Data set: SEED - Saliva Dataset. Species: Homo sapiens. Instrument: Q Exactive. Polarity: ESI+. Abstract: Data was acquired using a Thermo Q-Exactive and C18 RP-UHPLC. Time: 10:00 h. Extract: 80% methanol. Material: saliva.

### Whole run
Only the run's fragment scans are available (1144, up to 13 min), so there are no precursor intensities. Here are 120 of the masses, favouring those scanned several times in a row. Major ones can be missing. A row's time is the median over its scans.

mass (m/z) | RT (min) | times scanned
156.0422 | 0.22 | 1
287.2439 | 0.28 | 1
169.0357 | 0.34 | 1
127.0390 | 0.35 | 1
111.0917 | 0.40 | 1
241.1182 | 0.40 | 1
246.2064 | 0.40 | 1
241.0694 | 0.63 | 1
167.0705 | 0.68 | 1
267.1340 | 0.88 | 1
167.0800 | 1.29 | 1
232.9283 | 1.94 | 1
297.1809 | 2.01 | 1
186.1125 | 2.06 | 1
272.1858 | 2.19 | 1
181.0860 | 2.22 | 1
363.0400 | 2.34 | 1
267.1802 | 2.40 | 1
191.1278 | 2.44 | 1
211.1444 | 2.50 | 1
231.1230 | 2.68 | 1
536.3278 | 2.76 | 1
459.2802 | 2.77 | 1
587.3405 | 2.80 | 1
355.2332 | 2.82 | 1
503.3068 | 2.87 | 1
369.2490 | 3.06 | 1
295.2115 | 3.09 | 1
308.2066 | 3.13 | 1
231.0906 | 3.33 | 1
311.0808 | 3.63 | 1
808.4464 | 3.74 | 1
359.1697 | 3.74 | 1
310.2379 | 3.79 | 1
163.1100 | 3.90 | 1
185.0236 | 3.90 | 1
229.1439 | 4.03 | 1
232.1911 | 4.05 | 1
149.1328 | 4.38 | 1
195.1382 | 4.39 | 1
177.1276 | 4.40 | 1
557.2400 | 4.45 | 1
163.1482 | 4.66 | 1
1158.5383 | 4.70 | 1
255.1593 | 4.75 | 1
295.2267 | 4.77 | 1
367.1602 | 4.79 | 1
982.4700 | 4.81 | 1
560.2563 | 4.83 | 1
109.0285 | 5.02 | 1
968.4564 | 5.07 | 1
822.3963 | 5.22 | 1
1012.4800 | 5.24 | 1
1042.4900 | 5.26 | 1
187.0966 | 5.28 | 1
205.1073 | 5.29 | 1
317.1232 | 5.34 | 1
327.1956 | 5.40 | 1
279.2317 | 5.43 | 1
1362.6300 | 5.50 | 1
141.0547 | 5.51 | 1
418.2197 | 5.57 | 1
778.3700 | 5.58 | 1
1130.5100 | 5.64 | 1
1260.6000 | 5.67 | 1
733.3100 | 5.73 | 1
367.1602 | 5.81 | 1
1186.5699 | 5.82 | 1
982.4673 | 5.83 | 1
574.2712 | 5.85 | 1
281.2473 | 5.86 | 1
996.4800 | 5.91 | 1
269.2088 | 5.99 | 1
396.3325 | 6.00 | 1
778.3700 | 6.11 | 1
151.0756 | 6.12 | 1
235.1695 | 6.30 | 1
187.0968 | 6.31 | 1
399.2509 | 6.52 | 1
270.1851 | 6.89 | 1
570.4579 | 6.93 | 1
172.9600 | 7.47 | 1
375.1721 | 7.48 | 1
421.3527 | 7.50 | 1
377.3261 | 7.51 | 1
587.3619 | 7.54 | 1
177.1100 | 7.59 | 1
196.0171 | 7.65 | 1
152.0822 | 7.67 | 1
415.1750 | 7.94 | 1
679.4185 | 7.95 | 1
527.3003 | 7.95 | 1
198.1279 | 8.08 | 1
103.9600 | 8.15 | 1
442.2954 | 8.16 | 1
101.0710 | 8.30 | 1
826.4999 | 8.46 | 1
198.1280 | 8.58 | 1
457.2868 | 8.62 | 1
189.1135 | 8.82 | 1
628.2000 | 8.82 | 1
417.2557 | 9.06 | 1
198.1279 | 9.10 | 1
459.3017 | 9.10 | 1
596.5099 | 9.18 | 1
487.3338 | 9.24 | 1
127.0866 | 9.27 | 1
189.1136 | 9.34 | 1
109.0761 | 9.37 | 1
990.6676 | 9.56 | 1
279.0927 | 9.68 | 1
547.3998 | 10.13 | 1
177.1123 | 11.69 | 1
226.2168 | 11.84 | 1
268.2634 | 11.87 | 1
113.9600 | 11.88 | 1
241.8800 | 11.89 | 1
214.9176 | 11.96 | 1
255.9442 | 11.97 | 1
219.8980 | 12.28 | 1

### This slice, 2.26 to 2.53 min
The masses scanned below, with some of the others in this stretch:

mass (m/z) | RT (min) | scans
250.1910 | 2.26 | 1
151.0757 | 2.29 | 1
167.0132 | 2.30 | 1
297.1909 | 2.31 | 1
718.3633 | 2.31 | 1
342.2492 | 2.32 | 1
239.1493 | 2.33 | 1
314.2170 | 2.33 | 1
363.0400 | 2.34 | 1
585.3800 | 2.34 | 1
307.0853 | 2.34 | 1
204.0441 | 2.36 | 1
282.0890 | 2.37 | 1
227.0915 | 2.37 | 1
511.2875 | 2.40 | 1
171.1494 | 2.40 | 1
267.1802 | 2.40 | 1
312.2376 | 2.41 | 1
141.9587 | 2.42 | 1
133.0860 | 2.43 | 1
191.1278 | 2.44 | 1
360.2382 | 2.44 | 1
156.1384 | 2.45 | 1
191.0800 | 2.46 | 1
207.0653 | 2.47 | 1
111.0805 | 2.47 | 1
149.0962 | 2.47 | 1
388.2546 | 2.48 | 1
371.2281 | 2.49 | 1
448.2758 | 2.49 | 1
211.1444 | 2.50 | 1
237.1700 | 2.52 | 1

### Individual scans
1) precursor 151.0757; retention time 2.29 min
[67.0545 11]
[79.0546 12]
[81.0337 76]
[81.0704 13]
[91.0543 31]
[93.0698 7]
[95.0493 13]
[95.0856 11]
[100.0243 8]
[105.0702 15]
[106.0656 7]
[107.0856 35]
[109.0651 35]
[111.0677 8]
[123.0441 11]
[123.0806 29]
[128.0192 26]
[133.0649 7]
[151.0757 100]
The ion is C9H11O2+.
Peaks: 151.0757 C9H11O2+ (precursor) | 133.0649 C9H9O+ (H2O lost) | 123.0806 C8H11O+ (CO lost) | 123.0441 C7H7O2+ (C2H4 lost) | 109.0651 C7H9O+ (C2H2O lost) | 107.0856 C8H11+ (CO2 lost) | 105.0702 C8H9+ (CH2O2 lost) | 95.0856 C7H11+ (C2O2 lost) | 95.0493 C6H7O+ (C3H4O lost) | 93.0698 C7H9+ (C2H2O2 lost) | 91.0543 C7H7+ (C2H4O2 lost) | 81.0704 C6H9+ (C3H2O2 lost) | 81.0337 C5H5O+ (C4H6O lost) | 79.0546 C6H7+ (C3H4O2 lost) | 67.0545 C5H7+ (C4H4O2 lost)

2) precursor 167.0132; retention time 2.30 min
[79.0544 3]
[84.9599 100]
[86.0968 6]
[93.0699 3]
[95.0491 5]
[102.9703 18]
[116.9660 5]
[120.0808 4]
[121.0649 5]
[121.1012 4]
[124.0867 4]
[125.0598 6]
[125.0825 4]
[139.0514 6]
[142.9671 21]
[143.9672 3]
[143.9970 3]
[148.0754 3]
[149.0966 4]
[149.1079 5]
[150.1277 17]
Reads as inorganic or metal-containing ion. This scan alone may not settle the call.

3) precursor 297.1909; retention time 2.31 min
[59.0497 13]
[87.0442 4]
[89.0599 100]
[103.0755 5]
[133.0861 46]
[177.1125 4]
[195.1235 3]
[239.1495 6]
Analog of Tetraethyleneglycol monobutyl ether (CCCCOCCOCCOCCOCCO); mass difference +46.0055, +CH2O2. So [M+H]+ of C13H28O7. Treat the relationship as a lead only.
Peaks: 195.1235 C8H19O5+ | 177.1125 C8H17O4+ | 133.0861 C6H13O3+ | 103.0755 C5H11O2+ | 89.0599 C4H9O2+ | 87.0442 C4H7O2+ | 59.0497 C3H7O+

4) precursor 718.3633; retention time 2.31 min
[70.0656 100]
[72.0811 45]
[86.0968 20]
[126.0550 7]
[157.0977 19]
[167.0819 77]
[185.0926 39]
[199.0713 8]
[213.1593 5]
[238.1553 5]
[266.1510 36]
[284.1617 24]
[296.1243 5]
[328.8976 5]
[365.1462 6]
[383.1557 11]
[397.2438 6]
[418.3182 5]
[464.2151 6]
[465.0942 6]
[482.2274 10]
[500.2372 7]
Ion C30H52N7O13+, likely [M+H]+ of C30H51N7O13; structure open. Likely class: Polypeptides.
Peaks: 500.2372 C21H34N5O9+ | 296.1243 C13H18N3O5+ | 266.1510 C13H20N3O3+ | 238.1553 C12H20N3O2+ | 213.1593 C11H21N2O2+ | 199.0713 C8H11N2O4+ | 185.0926 C8H13N2O3+ | 167.0819 C8H11N2O2+ | 157.0977 C7H13N2O2+ | 126.0550 C6H8NO2+ | 86.0968 C5H12N+ | 72.0811 C4H10N+ | 70.0656 C4H8N+

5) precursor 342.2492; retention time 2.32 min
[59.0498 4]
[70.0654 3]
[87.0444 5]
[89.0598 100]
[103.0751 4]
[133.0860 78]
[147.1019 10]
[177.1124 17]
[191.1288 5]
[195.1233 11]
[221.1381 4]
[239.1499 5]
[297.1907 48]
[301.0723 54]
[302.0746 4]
Ion C15H36NO7+, likely [M+NH4]+ of C15H32O7; structure open. This scan alone may not settle the call.
Peaks: 297.1907 C13H29O7+ (C2H7N lost) | 239.1499 C10H23O6+ | 195.1233 C8H19O5+ | 177.1124 C8H17O4+ | 147.1019 C7H15O3+ | 133.0860 C6H13O3+ | 103.0751 C5H11O2+ | 89.0598 C4H9O2+ | 87.0444 C4H7O2+ | 59.0498 C3H7O+
Possible structures for C15H32O7 [M+NH4]+ (probability): CC(C)OCCOCCOCCOCCOCCOCCO: 0.10 | CCCOCCOCCOCCOCCOCCOCCO: 0.03 | none of these: 0.87

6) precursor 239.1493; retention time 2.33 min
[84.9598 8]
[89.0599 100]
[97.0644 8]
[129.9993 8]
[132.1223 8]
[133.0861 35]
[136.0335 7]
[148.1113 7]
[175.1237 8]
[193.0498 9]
[M+H]+ of C10H22O6, probably pentaethylene glycol, OCCOCCOCCOCCOCCO.
Peaks: 133.0861 C6H13O3+ | 97.0644 C6H9O+ | 89.0599 C4H9O2+
Possible structures for C10H22O6 [M+H]+ (probability): pentaethylene glycol, OCCOCCOCCOCCOCCO: 0.76 | none of these: 0.24

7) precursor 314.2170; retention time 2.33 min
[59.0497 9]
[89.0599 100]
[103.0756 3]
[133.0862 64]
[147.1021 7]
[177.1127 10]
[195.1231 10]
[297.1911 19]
Elutes with scan 3, and together they fit one molecule, C13H28O7, as [M+H]+ there and [M+NH4]+ here. That would make the ion C13H32NO7+.
Peaks: 297.1911 C13H29O7+ (NH3 lost) | 195.1231 C8H19O5+ | 147.1021 C7H15O3+ | 133.0862 C6H13O3+ | 89.0599 C4H9O2+ | 59.0497 C3H7O+

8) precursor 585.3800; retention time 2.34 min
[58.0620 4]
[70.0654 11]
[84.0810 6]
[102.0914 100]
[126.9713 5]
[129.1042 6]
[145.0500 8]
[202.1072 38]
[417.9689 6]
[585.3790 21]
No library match. No confident formula. Low-mass fragments fit 145.0500 C6H9O4+, 102.0914 C5H12NO+, 84.0810 C5H10N+, 70.0654 C4H8N+.

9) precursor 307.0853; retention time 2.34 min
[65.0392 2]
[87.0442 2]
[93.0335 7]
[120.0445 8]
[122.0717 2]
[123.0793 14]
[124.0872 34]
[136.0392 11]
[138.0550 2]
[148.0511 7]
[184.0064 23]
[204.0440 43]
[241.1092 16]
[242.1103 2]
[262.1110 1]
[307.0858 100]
[M+H]+ of C13H14N4O3S, probably Cc1cc(C)nc(NS(=O)(=O)c2ccc(NC=O)cc2)n1. Likely class: Benzene and substituted derivatives.
Peaks: 307.0858 C13H15N4O3S+ (precursor) | 241.1092 C13H13N4O+ (H2O2S lost) | 204.0440 C6H10N3O3S+ | 184.0064 C7H6NO3S+ | 148.0511 C7H6N3O+ | 138.0550 C7H8NO2+ | 136.0392 C7H6NO2+ | 124.0872 C6H10N3+ | 123.0793 C6H9N3+• | 120.0445 C7H6NO+ | 93.0335 C6H5O+ | 87.0442 C4H7O2+ | 65.0392 C5H5+
Possible structures for C13H14N4O3S [M+H]+ (probability): Cc1cc(C)nc(NS(=O)(=O)c2ccc(NC=O)cc2)n1: 0.73 | none of these: 0.27

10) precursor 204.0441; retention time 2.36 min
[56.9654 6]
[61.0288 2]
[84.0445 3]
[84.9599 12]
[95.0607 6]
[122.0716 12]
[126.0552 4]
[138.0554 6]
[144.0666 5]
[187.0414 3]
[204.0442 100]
The ion is C6H10N3O3S+. This ion alone may not settle the call.
Peaks: 204.0442 C6H10N3O3S+ (precursor) | 187.0414 C6H9N3O2S+• | 144.0666 C6H10NO3+ (N2S lost) | 126.0552 C6H8NO2+ (H2N2OS lost) | 122.0716 C6H8N3+ (H2O3S lost) | 95.0607 C5H7N2+ | 84.0445 C4H6NO+ | 61.0288 C2H5O2+

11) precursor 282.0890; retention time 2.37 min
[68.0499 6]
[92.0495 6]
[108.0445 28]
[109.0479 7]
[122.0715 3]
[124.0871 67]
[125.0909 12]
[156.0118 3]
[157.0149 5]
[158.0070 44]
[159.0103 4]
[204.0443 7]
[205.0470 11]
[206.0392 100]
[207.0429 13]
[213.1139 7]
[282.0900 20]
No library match. No confident formula. Low-mass fragments fit 124.0871 C6H10N3+, 108.0445 C6H6NO+, 92.0495 C6H6N+, 68.0499 C4H6N+.

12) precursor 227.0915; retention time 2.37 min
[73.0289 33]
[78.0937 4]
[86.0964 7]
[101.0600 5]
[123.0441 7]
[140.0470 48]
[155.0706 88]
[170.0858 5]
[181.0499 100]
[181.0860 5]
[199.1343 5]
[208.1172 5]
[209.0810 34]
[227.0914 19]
[M+H]+ of C11H14O5, probably COc1cc(C(=O)CCO)cc(OC)c1O. Likely class: Organooxygen compounds.
Peaks: 227.0914 C11H15O5+ (precursor) | 209.0810 C11H13O4+ (H2O lost) | 181.0860 C10H13O3+ (CH2O2 lost) | 181.0499 C9H9O4+ (C2H6O lost) | 155.0706 C8H11O3+ (C3H4O2 lost) | 140.0470 C7H8O3+• | 123.0441 C7H7O2+ | 101.0600 C5H9O2+ | 73.0289 C3H5O2+
Possible structures for C11H14O5 [M+H]+ (probability): COc1cc(C(=O)CCO)cc(OC)c1O: 0.73 | none of these: 0.27

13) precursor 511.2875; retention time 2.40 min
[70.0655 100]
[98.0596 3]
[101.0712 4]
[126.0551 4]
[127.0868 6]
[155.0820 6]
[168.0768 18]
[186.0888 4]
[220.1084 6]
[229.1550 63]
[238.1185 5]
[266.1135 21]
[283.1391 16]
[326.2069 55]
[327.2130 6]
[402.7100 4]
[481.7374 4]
Ion C23H39N6O7+, likely [M+H]+ of C23H38N6O7; structure open. Likely class: Polypeptides.
Peaks: 266.1135 C12H16N3O4+ | 238.1185 C11H16N3O3+ | 229.1550 C11H21N2O3+ | 220.1084 C11H14N3O2+ | 168.0768 C7H10N3O2+ | 155.0820 C7H11N2O2+ | 127.0868 C6H11N2O+ | 101.0712 C4H9N2O+ | 70.0655 C4H8N+

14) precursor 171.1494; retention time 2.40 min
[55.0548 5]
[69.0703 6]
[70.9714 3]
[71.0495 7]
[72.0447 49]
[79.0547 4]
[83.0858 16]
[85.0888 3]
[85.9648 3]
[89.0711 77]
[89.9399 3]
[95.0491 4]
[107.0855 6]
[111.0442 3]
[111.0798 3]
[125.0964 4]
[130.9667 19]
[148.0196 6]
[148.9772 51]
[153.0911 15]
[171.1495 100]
Ion C9H19N2O+, likely [M+H]+ of C9H18N2O; structure open.
Peaks: 171.1495 C9H19N2O+ (precursor) | 125.0964 C8H13O+ (CH6N2 lost) | 107.0855 C8H11+ | 89.0711 C3H9N2O+ (C6H10 lost) | 83.0858 C6H11+ (C3H8N2O lost) | 79.0547 C6H7+ | 72.0447 C3H6NO+ (C6H13N lost) | 71.0495 C4H7O+ | 69.0703 C5H9+ | 55.0548 C4H7+
Possible structures for C9H18N2O [M+H]+ (probability): 3-Cyclohexyl-1,1-dimethylurea, CN(C)C(=O)NC1CCCCC1: 0.35 | none of these: 0.65

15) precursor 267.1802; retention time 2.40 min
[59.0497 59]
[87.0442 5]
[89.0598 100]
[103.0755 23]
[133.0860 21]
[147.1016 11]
The ion is C12H27O6+. Likely class: Organooxygen compounds.
Peaks: 147.1016 C7H15O3+ | 133.0860 C6H13O3+ | 103.0755 C5H11O2+ | 89.0598 C4H9O2+ | 87.0442 C4H7O2+ | 59.0497 C3H7O+

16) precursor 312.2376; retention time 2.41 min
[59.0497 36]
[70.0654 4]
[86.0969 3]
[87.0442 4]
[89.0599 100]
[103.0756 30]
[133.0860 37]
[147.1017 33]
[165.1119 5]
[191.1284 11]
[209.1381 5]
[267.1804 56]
Ion C14H34NO6+, likely [M+NH4]+ of C14H30O6; structure open. This scan alone may not settle the call.
Peaks: 267.1804 C12H27O6+ (C2H7N lost) | 209.1381 C9H21O5+ | 165.1119 C7H17O4+ | 147.1017 C7H15O3+ | 133.0860 C6H13O3+ | 103.0756 C5H11O2+ | 89.0599 C4H9O2+ | 59.0497 C3H7O+

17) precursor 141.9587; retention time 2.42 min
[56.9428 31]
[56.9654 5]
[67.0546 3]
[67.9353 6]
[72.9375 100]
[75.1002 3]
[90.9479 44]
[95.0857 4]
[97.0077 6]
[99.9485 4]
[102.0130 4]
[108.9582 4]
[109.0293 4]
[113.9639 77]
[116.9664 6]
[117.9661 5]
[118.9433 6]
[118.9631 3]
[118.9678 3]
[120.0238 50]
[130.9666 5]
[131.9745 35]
Reads as inorganic or metal-containing ion.

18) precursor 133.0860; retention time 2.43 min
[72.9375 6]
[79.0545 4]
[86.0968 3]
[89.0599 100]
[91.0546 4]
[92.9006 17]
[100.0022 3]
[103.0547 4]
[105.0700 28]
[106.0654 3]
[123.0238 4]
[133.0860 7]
[M+H]+ of C6H12O3; a weak lead is Paraldehyde, CC1OC(C)OC(C)O1 or something close to it.
Peaks: 133.0860 C6H13O3+ (precursor) | 89.0599 C4H9O2+ (C2H4O lost)
Possible structures for C6H12O3 [M+H]+ (probability): Paraldehyde, CC1OC(C)OC(C)O1: 0.16 | 9-Crown-3, C1COCCOCCO1: 0.16 | none of these: 0.68

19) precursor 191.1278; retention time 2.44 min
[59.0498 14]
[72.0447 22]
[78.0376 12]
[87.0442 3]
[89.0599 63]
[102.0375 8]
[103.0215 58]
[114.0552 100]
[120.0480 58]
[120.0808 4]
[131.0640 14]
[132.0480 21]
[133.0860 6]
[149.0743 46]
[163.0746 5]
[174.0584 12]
Ion C9H19O4+, likely [M+H]+ of C9H18O4; structure open. Much of the strong signal is not assigned to this ion.

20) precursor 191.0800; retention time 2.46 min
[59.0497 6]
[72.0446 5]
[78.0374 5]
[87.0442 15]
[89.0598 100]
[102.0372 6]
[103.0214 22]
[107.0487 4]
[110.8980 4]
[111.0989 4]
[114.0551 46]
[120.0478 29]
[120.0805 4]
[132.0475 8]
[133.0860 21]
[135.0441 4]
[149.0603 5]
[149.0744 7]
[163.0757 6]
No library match. No confident formula. Low-mass fragments fit 133.0860 C6H13O3+, 114.0551 C5H8NO2+, 89.0598 C4H9O2+, 87.0442 C4H7O2+, 59.0497 C3H7O+. Commonly read as 133.0860 (polyethylene glycol unit), 89.0598 (polyethylene glycol unit), though other structures fit.

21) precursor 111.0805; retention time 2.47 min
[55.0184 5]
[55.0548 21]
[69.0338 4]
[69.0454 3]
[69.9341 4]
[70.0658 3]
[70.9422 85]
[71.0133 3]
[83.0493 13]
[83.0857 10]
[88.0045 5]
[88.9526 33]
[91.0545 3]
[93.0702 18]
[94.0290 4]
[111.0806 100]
The ion is C7H11O+.

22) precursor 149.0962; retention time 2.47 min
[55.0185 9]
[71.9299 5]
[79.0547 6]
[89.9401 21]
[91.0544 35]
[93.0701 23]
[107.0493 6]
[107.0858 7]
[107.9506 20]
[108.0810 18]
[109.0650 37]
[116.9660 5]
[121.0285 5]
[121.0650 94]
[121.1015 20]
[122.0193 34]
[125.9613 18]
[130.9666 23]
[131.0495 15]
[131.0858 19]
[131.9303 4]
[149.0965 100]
The ion is C10H13O+.
Peaks: 149.0965 C10H13O+ (precursor) | 131.0858 C10H11+ (H2O lost) | 121.1015 C9H13+ (CO lost) | 121.0650 C8H9O+ (C2H4 lost) | 109.0650 C7H9O+ (C3H4 lost) | 107.0858 C8H11+ (C2H2O lost) | 107.0493 C7H7O+ (C3H6 lost) | 93.0701 C7H9+ (C3H4O lost) | 91.0544 C7H7+ (C3H6O lost) | 79.0547 C6H7+ (C4H6O lost) | 55.0185 C3H3O+ (C7H10 lost)

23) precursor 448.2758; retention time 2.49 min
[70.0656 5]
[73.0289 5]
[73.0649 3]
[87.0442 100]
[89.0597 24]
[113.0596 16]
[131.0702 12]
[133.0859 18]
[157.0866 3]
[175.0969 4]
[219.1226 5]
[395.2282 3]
Ion formula probably C18H42NO11+.
Peaks: 219.1226 C10H19O5+ | 133.0859 C6H13O3+ | 131.0702 C6H11O3+ | 113.0596 C6H9O2+ | 89.0597 C4H9O2+ | 87.0442 C4H7O2+ | 73.0289 C3H5O2+

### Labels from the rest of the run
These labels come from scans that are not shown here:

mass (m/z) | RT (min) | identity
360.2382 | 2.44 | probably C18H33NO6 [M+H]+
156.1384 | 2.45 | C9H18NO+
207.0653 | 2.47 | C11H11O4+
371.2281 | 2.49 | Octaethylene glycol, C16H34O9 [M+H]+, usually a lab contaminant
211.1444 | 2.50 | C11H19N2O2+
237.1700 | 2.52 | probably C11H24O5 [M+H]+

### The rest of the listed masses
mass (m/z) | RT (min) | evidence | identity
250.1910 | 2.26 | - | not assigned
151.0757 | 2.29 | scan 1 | C9H11O2+
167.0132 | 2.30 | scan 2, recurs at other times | probably an inorganic or metal-containing ion (perhaps background, or a peak's tail)
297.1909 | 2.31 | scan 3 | probably C13H28O7 [M+H]+
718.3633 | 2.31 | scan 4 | probably C30H51N7O13 [M+H]+
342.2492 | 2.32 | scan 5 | probably C15H32O7 [M+NH4]+
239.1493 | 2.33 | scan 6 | likely pentaethylene glycol, C10H22O6 [M+H]+, usually a lab contaminant
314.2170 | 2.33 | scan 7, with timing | probably [M+NH4]+ of the molecule that gives 297.1909 (C13H28O7)
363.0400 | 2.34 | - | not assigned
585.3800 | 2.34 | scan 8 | not assigned
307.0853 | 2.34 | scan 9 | likely Cc1cc(C)nc(NS(=O)(=O)c2ccc(NC=O)cc2)n1, C13H14N4O3S [M+H]+
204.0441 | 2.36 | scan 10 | probably C6H10N3O3S+
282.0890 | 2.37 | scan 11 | not assigned
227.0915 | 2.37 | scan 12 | likely COc1cc(C(=O)CCO)cc(OC)c1O, C11H14O5 [M+H]+
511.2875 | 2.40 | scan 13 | probably C23H38N6O7 [M+H]+
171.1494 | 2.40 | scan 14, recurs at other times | probably C9H18N2O [M+H]+ (perhaps background, or a peak's tail)
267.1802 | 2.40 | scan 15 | C12H27O6+
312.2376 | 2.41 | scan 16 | probably C14H30O6 [M+NH4]+
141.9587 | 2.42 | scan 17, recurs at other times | probably an inorganic or metal-containing ion (perhaps background, or a peak's tail)
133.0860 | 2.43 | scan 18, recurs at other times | tentatively Paraldehyde or an isomer, C6H12O3 [M+H]+ (perhaps background, or a peak's tail)
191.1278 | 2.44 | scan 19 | probably C9H18O4 [M+H]+ (the spectrum may be mixed)
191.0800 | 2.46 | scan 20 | not assigned
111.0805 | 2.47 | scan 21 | probably C7H11O+
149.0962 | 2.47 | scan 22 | C10H13O+
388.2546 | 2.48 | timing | probably [M+NH4]+ of the molecule that gives 371.2281 (Octaethylene glycol), usually a lab contaminant
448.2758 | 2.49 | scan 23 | tentatively C18H42NO11+

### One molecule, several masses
- At 2.31 min, 2 masses probably come from one molecule, C13H28O7: 297.1909 [M+H]+ and 314.2170 [M+NH4]+.
- At 2.49 min, 2 masses probably come from one molecule, Octaethylene glycol (C16H34O9), usually a lab contaminant: 371.2281 [M+H]+ and 388.2546 [M+NH4]+.